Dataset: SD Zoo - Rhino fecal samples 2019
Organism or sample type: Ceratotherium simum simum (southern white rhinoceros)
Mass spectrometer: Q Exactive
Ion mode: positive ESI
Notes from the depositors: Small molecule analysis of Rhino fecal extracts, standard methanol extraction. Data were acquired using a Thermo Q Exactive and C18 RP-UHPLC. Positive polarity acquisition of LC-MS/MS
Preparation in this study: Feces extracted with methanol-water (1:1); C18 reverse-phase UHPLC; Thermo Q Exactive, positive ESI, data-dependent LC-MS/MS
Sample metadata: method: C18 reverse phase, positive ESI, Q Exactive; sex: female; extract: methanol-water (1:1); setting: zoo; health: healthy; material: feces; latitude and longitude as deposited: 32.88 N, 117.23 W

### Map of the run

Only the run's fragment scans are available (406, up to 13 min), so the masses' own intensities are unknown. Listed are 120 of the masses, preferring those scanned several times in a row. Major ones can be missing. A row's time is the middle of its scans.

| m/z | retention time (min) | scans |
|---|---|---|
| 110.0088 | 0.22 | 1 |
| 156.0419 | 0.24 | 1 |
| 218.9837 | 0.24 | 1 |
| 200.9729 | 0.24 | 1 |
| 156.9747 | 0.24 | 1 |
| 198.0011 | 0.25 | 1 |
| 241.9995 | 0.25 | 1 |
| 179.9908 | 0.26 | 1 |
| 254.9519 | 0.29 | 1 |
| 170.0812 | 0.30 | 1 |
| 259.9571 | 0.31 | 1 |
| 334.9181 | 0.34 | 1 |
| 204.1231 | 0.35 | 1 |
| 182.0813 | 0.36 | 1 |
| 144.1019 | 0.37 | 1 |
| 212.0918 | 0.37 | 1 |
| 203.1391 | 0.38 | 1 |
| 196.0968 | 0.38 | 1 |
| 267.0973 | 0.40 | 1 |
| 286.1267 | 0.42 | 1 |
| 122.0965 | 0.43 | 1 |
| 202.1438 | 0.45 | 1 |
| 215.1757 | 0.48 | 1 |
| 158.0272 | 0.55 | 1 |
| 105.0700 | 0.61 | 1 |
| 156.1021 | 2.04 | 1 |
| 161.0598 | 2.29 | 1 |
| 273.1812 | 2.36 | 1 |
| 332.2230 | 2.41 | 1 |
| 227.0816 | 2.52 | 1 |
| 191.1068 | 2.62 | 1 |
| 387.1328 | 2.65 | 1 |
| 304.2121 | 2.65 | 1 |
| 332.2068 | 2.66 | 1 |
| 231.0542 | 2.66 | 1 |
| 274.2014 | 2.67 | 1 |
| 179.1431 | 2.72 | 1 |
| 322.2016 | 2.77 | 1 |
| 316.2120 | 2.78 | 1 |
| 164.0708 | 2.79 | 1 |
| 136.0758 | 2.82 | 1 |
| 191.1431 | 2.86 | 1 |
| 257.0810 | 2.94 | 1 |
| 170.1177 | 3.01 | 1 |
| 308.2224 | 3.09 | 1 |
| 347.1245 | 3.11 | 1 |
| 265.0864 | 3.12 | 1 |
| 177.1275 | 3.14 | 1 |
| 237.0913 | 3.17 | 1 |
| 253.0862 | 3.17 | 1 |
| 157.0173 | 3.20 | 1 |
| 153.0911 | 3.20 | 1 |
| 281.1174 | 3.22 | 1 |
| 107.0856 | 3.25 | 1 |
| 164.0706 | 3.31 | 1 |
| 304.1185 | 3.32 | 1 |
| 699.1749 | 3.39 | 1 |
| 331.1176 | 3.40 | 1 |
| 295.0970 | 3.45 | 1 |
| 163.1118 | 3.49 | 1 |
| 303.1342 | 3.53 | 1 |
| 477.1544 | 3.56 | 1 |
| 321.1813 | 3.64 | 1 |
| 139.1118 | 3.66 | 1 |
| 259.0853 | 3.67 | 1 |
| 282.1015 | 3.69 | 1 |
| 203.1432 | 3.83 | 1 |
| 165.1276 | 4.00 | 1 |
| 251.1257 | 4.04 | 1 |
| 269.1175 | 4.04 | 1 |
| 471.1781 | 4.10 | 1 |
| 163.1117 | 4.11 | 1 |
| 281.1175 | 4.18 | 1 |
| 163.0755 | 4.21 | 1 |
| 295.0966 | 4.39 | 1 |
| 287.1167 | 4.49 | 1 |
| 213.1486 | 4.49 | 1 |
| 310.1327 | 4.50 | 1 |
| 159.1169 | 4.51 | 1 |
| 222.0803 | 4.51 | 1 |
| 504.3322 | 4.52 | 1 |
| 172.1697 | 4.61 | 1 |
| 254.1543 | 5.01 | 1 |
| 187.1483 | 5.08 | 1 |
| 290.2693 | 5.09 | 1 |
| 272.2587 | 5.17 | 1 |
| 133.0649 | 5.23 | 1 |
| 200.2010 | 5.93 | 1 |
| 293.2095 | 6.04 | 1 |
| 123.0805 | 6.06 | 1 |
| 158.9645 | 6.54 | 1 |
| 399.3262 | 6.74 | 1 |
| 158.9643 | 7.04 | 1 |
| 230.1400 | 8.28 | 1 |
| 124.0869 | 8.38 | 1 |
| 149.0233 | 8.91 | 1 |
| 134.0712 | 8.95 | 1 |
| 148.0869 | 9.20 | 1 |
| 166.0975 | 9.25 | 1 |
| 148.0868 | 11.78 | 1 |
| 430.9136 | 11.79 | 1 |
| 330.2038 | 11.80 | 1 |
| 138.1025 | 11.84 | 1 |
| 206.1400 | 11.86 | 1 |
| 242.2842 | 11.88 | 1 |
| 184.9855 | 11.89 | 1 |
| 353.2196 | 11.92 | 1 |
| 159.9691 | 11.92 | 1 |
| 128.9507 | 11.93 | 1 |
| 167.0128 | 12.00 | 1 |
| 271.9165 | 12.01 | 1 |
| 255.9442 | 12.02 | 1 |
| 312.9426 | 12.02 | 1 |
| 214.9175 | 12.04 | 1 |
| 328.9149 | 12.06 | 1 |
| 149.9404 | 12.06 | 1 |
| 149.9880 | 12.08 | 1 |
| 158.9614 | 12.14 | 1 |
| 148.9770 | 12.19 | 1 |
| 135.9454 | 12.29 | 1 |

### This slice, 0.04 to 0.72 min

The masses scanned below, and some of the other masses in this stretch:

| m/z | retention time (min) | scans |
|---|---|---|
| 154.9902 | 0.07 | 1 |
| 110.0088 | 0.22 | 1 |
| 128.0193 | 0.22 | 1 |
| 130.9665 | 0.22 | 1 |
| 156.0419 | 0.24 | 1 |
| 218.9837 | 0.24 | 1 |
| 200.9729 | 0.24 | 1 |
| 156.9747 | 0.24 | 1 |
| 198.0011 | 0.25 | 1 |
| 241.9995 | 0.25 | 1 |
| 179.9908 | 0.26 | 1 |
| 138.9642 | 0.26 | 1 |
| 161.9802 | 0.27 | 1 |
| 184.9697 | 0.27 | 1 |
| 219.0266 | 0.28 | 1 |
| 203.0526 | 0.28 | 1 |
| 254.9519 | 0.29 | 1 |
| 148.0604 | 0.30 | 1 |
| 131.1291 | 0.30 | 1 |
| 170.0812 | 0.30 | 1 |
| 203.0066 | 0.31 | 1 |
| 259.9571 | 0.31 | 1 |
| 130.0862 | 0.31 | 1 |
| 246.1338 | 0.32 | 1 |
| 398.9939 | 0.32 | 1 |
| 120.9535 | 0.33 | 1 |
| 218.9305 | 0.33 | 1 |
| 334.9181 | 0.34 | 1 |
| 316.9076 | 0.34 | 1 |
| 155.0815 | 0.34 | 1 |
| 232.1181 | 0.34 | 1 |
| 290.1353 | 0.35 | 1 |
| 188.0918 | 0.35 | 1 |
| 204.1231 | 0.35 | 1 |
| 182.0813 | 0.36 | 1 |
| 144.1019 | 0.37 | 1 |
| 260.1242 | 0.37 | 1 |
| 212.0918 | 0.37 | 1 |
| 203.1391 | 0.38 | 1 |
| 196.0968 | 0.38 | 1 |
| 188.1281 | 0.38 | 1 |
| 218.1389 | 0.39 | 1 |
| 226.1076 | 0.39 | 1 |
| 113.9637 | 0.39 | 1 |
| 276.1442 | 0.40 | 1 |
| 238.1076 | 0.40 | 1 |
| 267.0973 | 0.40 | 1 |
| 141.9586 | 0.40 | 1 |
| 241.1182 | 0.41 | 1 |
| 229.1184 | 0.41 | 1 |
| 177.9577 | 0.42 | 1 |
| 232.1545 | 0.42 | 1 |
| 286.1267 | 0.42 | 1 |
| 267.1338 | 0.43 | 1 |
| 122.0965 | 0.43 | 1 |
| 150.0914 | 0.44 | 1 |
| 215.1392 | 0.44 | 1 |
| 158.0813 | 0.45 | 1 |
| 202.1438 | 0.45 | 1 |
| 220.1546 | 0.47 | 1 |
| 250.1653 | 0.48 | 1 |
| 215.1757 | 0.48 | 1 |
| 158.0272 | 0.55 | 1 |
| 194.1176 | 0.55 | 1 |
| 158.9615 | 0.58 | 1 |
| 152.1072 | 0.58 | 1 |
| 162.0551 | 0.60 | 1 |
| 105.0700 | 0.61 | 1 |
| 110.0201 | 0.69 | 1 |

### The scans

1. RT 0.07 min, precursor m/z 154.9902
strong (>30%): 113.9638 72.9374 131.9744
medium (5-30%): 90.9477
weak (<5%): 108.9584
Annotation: Likely inorganic or metal-containing ion. Confidence 0.80.

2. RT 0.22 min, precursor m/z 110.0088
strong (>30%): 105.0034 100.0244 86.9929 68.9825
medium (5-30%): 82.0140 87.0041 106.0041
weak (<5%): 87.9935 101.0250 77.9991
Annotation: Probably not a sample metabolite as such: magnesium adduct ion, MgC3H4NO2+. Confidence 0.96.

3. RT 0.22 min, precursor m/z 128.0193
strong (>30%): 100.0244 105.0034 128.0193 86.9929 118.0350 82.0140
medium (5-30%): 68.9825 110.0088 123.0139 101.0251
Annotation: Probably not a sample metabolite as such: magnesium adduct ion, MgC3H6NO3+. Confidence 0.73.

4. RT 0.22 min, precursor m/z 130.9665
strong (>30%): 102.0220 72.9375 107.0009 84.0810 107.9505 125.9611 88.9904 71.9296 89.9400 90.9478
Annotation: Probably not a sample metabolite as such: iron adduct ion, FeC2H5NO2+. Confidence 0.97.

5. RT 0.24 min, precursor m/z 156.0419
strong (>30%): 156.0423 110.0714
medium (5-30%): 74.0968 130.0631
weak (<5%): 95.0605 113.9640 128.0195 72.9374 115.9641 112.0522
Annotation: Likely inorganic or metal-containing ion. This scan alone may not settle the call. Confidence 0.73.

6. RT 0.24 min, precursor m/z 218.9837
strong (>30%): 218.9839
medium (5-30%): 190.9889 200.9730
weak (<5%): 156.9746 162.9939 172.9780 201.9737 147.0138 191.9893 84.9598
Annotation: Ion formula probably C7H4N2NaO3S+. The call may need more than this one scan. Confidence 0.69.
Assigned peaks: 162.9939 C5H4N2NaOS+ (loss of C2O2); 190.9889 C6H4N2NaO2S+ (loss of CO); 218.9839 C7H4N2NaO3S+ (precursor)

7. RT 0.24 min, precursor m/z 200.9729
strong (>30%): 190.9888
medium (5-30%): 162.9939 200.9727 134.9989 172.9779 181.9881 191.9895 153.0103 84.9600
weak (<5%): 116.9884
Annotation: Probably not a sample metabolite as such: magnesium adduct ion, MgC8H3NO2S+. Confidence 0.62.

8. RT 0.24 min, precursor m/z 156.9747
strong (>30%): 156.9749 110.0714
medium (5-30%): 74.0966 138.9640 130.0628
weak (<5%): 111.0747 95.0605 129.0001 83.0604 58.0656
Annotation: Mass differences fit H2O to 138.9640.

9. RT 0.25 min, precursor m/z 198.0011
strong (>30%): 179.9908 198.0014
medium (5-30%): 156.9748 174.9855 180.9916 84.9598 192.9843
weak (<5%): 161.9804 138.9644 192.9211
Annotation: Ion C5H5NNaO6+, likely [M+Na]+ of C5H5NO6; structure open. Confidence 0.73.
Candidates for C5H5NO6 [M+Na]+, with the chance of each: N=C(C(=O)O)C(C(=O)O)C(=O)O (in silico) 11%; O=C1NC(=O)C(O)(O)C(O)=C1O (in silico) 4%; other 85%
Assigned peaks: 156.9748 C3H2NaO6+ (loss of C2H3N); 179.9908 C5H3NNaO5+ (loss of H2O); 198.0014 C5H5NNaO6+ (precursor)

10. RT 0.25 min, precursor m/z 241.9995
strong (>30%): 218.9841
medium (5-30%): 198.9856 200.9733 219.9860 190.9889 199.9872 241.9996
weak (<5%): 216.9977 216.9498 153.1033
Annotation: Likely inorganic or metal-containing ion. Confidence 0.80.

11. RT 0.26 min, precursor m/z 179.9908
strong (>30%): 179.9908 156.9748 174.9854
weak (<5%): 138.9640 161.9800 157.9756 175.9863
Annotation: Likely inorganic or metal-containing ion. Confidence 0.80.

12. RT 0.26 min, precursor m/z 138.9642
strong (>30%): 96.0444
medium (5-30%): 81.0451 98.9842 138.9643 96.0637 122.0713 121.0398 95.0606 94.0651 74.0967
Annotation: Not annotated.

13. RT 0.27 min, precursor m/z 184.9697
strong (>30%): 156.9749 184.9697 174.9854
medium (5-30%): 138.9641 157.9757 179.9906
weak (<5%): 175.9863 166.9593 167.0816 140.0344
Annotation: Likely inorganic or metal-containing ion. Confidence 0.80.

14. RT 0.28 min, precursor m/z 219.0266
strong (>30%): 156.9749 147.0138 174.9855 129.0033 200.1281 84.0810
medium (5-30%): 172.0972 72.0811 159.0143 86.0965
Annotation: No confident match or formula.

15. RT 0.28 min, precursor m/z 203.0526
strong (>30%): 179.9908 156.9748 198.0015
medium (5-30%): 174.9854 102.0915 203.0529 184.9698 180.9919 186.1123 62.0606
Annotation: Ion formula C6H12NaO6+; adduct and structure open. This scan alone may not settle the call. Some main peaks are unassigned, so the spectrum may be mixed.

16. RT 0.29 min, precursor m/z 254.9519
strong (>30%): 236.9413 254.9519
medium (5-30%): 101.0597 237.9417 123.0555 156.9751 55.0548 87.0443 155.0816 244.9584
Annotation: Likely inorganic or metal-containing ion. This scan alone may not settle the call. Confidence 0.78.

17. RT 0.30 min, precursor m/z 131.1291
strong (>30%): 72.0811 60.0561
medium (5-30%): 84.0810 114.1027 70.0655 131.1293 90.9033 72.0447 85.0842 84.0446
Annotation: Likely Agmatine, N=C(N)NCCCCN (C5H14N4, [M+H]+). Confidence 0.87. Class: Organonitrogen compounds.
Candidates for C5H14N4 [M+H]+, with the chance of each: Agmatine, N=C(N)NCCCCN 87%; other 13%
Assigned peaks: 70.0655 C4H8N+ (loss of CH7N3); 72.0811 C4H10N+ (*CCCCN); 114.1027 C5H12N3+ (loss of NH3); 131.1293 C5H15N4+ (precursor)

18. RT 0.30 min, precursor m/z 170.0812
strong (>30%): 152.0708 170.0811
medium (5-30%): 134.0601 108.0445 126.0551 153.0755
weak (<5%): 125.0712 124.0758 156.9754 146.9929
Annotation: Likely pyridoxine, Cc1ncc(CO)c(CO)c1O (C8H11NO3, [M+H]+). Confidence 0.80. Class: Pyridines and derivatives.
Candidates for C8H11NO3 [M+H]+, with the chance of each: pyridoxine, Cc1ncc(CO)c(CO)c1O 80%; other 20%
Assigned peaks: 108.0445 C6H6NO+ (loss of C2H6O2); 126.0551 C6H8NO2+ (loss of C2H4O); 134.0601 C8H8NO+ (loss of 2 H2O); 152.0708 C8H10NO2+ (loss of H2O); 170.0811 C8H12NO3+ (precursor)

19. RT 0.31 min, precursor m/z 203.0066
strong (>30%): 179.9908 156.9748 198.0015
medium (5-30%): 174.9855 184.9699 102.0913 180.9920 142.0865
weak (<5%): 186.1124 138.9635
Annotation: Likely inorganic or metal-containing ion. This scan alone may not settle the call. Confidence 0.78.

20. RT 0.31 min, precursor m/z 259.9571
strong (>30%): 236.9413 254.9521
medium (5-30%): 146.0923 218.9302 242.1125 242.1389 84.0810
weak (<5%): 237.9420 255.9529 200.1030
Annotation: Not annotated.

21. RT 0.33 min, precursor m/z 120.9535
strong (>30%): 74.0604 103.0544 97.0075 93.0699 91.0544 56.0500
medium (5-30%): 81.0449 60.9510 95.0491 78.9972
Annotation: No annotation.

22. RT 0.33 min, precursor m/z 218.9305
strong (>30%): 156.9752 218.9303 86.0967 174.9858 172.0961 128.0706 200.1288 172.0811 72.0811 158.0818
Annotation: No annotation.

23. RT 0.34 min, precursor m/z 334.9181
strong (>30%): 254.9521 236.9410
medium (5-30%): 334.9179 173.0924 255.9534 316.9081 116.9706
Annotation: Likely inorganic or metal-containing ion. Confidence 0.80.

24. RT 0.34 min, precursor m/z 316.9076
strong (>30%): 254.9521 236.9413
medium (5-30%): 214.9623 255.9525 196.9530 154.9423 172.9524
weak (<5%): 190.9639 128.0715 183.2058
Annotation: Likely inorganic or metal-containing ion. Confidence 0.80.

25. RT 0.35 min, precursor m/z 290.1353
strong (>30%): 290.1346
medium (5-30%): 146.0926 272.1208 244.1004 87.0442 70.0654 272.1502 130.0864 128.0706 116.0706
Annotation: By mass alone: 146.0926 C5H12N3O2+, 130.0864 C6H12NO2+, 128.0706 C6H10NO2+, 116.0706 C5H10NO2+, 87.0442 C4H7O2+, 70.0654 C4H8N+. Often a marker: 70.0654 (proline immonium); isomers are possible.

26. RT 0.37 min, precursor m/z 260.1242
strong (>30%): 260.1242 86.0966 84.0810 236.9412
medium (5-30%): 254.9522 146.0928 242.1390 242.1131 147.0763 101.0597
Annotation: Ion C10H18N3O5+, likely [M+H]+ of C10H17N3O5; structure open. Confidence 0.86. Class: Carboxylic acids and derivatives.
Assigned peaks: 84.0810 C5H10N+; 86.0966 C5H12N+; 101.0597 C5H9O2+; 146.0928 C5H12N3O2+; 147.0763 C5H11N2O3+; 242.1131 C10H16N3O4+ (loss of H2O); 260.1242 C10H18N3O5+ (precursor)

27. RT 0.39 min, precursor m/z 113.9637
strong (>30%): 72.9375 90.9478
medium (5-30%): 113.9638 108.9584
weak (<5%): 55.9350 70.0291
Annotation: Probably not a sample metabolite as such: iron adduct ion, FeC2H4NO+. Confidence 0.97.

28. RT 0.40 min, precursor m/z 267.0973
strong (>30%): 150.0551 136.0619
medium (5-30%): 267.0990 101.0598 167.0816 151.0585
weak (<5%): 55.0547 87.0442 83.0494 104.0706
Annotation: By mass alone: 167.0816 C8H11N2O2+, 136.0619 C5H6N5+, 101.0598 C5H9O2+. Often a marker: 136.0619 (protonated adenine); isomers are possible.

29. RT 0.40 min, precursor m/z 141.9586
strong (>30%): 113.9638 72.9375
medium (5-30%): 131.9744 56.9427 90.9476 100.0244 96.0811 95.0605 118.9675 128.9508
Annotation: Probably not a sample metabolite as such: iron adduct ion, FeC3H4NO2+. Confidence 0.97.

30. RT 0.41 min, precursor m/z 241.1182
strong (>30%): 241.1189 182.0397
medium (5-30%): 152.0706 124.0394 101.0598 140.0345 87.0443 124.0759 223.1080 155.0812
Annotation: Ion formula probably C11H17N2O4+. Confidence 0.82.
Assigned peaks: 87.0443 C4H7O2+; 101.0598 C5H9O2+; 124.0394 C6H6NO2+; 124.0759 C7H10NO+; 140.0345 C6H6NO3+; 152.0706 C8H10NO2+ (loss of C3H7NO2); 155.0812 C7H11N2O2+ (loss of C4H6O2); 223.1080 C11H15N2O3+ (loss of H2O); 241.1189 C11H17N2O4+ (precursor)

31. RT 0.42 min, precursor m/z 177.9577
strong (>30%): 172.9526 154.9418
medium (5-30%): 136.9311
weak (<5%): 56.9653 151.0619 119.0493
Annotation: Likely inorganic or metal-containing ion. Confidence 0.80.

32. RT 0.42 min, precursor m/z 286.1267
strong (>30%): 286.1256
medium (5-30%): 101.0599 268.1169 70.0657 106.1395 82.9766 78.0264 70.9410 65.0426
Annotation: Ion formula C11H21NNaO6+; adduct and structure open. This scan alone may not settle the call.

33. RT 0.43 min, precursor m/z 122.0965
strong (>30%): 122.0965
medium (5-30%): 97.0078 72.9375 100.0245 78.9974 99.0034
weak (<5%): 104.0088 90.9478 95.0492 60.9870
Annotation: Ion formula C8H12N+; adduct and structure open. This scan alone may not settle the call.

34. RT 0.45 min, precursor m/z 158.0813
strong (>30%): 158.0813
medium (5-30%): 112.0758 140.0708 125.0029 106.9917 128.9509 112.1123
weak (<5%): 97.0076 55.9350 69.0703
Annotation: Ion C7H12NO3+, likely [M+H]+ of C7H11NO3; structure open. Confidence 0.83.
Assigned peaks: 69.0703 C5H9+ (loss of C2H3NO3); 112.0758 C6H10NO+ (loss of CH2O2); 140.0708 C7H10NO2+ (loss of H2O); 158.0813 C7H12NO3+ (precursor)

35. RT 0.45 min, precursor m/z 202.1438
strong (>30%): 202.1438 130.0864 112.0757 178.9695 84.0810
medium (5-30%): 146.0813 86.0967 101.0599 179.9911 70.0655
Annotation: Ion C10H20NO3+, likely [M+H]+ of C10H19NO3; structure open. Confidence 0.83.
Candidates for C10H19NO3 [M+H]+, with the chance of each: CC(=O)CC(C)NC(C(=O)O)C(C)C 30%; other 70%
Assigned peaks: 70.0655 C4H8N+; 84.0810 C5H10N+; 86.0967 C5H12N+; 101.0599 C5H9O2+; 112.0757 C6H10NO+ (loss of C4H10O2); 130.0864 C6H12NO2+ (loss of C4H8O); 146.0813 C6H12NO3+ (loss of C4H8); 202.1438 C10H20NO3+ (precursor)

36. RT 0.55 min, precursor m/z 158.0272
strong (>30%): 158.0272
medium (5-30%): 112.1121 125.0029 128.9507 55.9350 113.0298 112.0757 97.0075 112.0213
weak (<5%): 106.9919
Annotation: Ion formula probably C6H8NO2S+. The call may need more than this one scan.

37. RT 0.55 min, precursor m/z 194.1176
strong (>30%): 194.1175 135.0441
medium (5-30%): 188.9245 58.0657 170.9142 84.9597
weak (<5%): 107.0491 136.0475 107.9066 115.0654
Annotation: Tentatively (4-carboxyphenyl)methyl-trimethylazanium, C[N+](C)(C)Cc1ccc(C(=O)O)cc1 (C11H16NO2, [M]+). Confidence 0.67.
Candidates for C11H16NO2 [M]+, with the chance of each: (4-carboxyphenyl)methyl-trimethylazanium, C[N+](C)(C)Cc1ccc(C(=O)O)cc1 67%; (3-carboxyphenyl)methyl-trimethylazanium, C[N+](C)(C)Cc1cccc(C(=O)O)c1 3%; other 30%
Assigned peaks: 58.0657 C3H8N+; 107.0491 C7H7O+ (loss of C4H9NO); 135.0441 C8H7O2+ (loss of C3H9N); 194.1175 C11H16NO2+ (precursor)

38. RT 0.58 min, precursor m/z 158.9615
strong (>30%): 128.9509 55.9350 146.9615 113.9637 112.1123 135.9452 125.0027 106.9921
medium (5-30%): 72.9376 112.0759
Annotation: Likely salt cluster ion. Confidence 0.80.

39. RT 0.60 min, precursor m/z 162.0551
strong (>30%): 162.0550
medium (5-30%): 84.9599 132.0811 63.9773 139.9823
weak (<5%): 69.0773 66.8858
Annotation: Ion formula probably C9H8NO2+.

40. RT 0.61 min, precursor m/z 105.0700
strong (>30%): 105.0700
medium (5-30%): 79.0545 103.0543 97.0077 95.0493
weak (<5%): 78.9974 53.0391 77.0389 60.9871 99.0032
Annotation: Ion formula C8H9+; adduct and structure open.

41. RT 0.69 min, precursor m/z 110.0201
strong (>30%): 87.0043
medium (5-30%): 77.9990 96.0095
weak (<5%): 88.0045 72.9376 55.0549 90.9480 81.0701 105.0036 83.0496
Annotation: Likely inorganic or metal-containing ion. This scan alone may not settle the call. Confidence 0.89.

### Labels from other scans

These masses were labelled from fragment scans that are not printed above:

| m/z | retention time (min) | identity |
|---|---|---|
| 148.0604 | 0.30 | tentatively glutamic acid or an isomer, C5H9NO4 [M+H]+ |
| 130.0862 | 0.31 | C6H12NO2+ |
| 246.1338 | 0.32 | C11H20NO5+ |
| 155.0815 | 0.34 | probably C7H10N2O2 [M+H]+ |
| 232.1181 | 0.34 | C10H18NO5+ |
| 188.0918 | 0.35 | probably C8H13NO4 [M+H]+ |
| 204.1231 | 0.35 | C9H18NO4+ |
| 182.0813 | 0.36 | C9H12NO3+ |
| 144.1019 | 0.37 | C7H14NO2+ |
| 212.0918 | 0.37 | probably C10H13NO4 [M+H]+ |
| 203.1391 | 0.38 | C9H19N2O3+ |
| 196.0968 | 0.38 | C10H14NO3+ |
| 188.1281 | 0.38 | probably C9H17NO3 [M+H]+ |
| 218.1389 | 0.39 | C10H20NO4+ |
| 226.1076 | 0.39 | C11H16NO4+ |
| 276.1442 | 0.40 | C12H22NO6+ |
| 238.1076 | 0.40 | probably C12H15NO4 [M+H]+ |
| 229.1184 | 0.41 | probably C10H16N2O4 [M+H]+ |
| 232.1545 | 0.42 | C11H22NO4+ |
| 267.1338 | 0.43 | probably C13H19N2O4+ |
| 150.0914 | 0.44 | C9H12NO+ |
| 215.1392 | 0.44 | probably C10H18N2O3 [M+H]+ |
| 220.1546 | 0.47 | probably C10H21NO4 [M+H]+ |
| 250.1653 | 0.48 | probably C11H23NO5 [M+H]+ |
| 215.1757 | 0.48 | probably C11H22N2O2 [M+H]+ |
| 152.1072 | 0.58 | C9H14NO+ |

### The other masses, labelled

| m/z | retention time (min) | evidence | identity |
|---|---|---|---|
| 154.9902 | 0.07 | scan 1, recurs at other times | probably an inorganic or metal-containing ion (perhaps background, or a peak's tail) |
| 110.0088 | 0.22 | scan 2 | probably a magnesium adduct ion |
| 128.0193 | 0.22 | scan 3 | probably a magnesium adduct ion |
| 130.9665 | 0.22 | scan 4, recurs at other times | probably an iron adduct ion (perhaps background, or a peak's tail) |
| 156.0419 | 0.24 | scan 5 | probably an inorganic or metal-containing ion |
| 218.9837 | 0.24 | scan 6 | tentatively C7H4N2NaO3S+ |
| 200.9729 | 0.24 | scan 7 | probably a magnesium adduct ion |
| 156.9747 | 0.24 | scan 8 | no label |
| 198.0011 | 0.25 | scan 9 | probably C5H5NO6 [M+Na]+ |
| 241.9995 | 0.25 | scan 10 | probably an inorganic or metal-containing ion |
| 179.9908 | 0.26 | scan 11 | probably an inorganic or metal-containing ion |
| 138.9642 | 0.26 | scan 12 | no label |
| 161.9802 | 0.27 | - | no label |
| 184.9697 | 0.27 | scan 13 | probably an inorganic or metal-containing ion |
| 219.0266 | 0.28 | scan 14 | no label |
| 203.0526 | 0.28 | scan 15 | probably C6H12NaO6+ (the spectrum may be mixed) |
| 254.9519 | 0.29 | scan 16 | probably an inorganic or metal-containing ion |
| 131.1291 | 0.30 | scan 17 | likely Agmatine, C5H14N4 [M+H]+ |
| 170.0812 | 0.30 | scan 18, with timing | likely pyridoxine, C8H11NO3 [M+H]+, though it may just be [M+H-H2O]+ of the molecule that gives 188.0918 (C8H13NO4) |
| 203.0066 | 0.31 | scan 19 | probably an inorganic or metal-containing ion |
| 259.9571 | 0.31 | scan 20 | no label |
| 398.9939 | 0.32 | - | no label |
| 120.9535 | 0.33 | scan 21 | no label |
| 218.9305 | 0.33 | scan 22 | no label |
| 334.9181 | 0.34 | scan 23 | probably an inorganic or metal-containing ion |
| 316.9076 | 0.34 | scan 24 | probably an inorganic or metal-containing ion |
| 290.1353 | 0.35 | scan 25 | no label |
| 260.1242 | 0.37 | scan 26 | probably C10H17N3O5 [M+H]+ |
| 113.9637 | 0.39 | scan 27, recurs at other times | probably an iron adduct ion (perhaps background, or a peak's tail) |
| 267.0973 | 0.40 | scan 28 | no label |
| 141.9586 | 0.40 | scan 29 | probably an iron adduct ion |
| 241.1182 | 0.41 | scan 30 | tentatively C11H17N2O4+ |
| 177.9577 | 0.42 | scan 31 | probably an inorganic or metal-containing ion |
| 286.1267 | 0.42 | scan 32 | probably C11H21NNaO6+ |
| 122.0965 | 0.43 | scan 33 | probably C8H12N+ |
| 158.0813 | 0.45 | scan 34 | probably C7H11NO3 [M+H]+ |
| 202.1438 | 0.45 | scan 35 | probably C10H19NO3 [M+H]+ |
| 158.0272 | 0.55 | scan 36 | tentatively C6H8NO2S+ |
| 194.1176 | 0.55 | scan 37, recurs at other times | tentatively (4-carboxyphenyl)methyl-trimethylazanium, C11H16NO2 [M]+, usually a lab contaminant (perhaps background, or a peak's tail) |
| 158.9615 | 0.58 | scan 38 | probably a salt cluster ion |
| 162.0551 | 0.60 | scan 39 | tentatively C9H8NO2+ |
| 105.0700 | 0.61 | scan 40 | probably C8H9+ |
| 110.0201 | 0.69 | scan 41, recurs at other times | probably an inorganic or metal-containing ion (perhaps background, or a peak's tail) |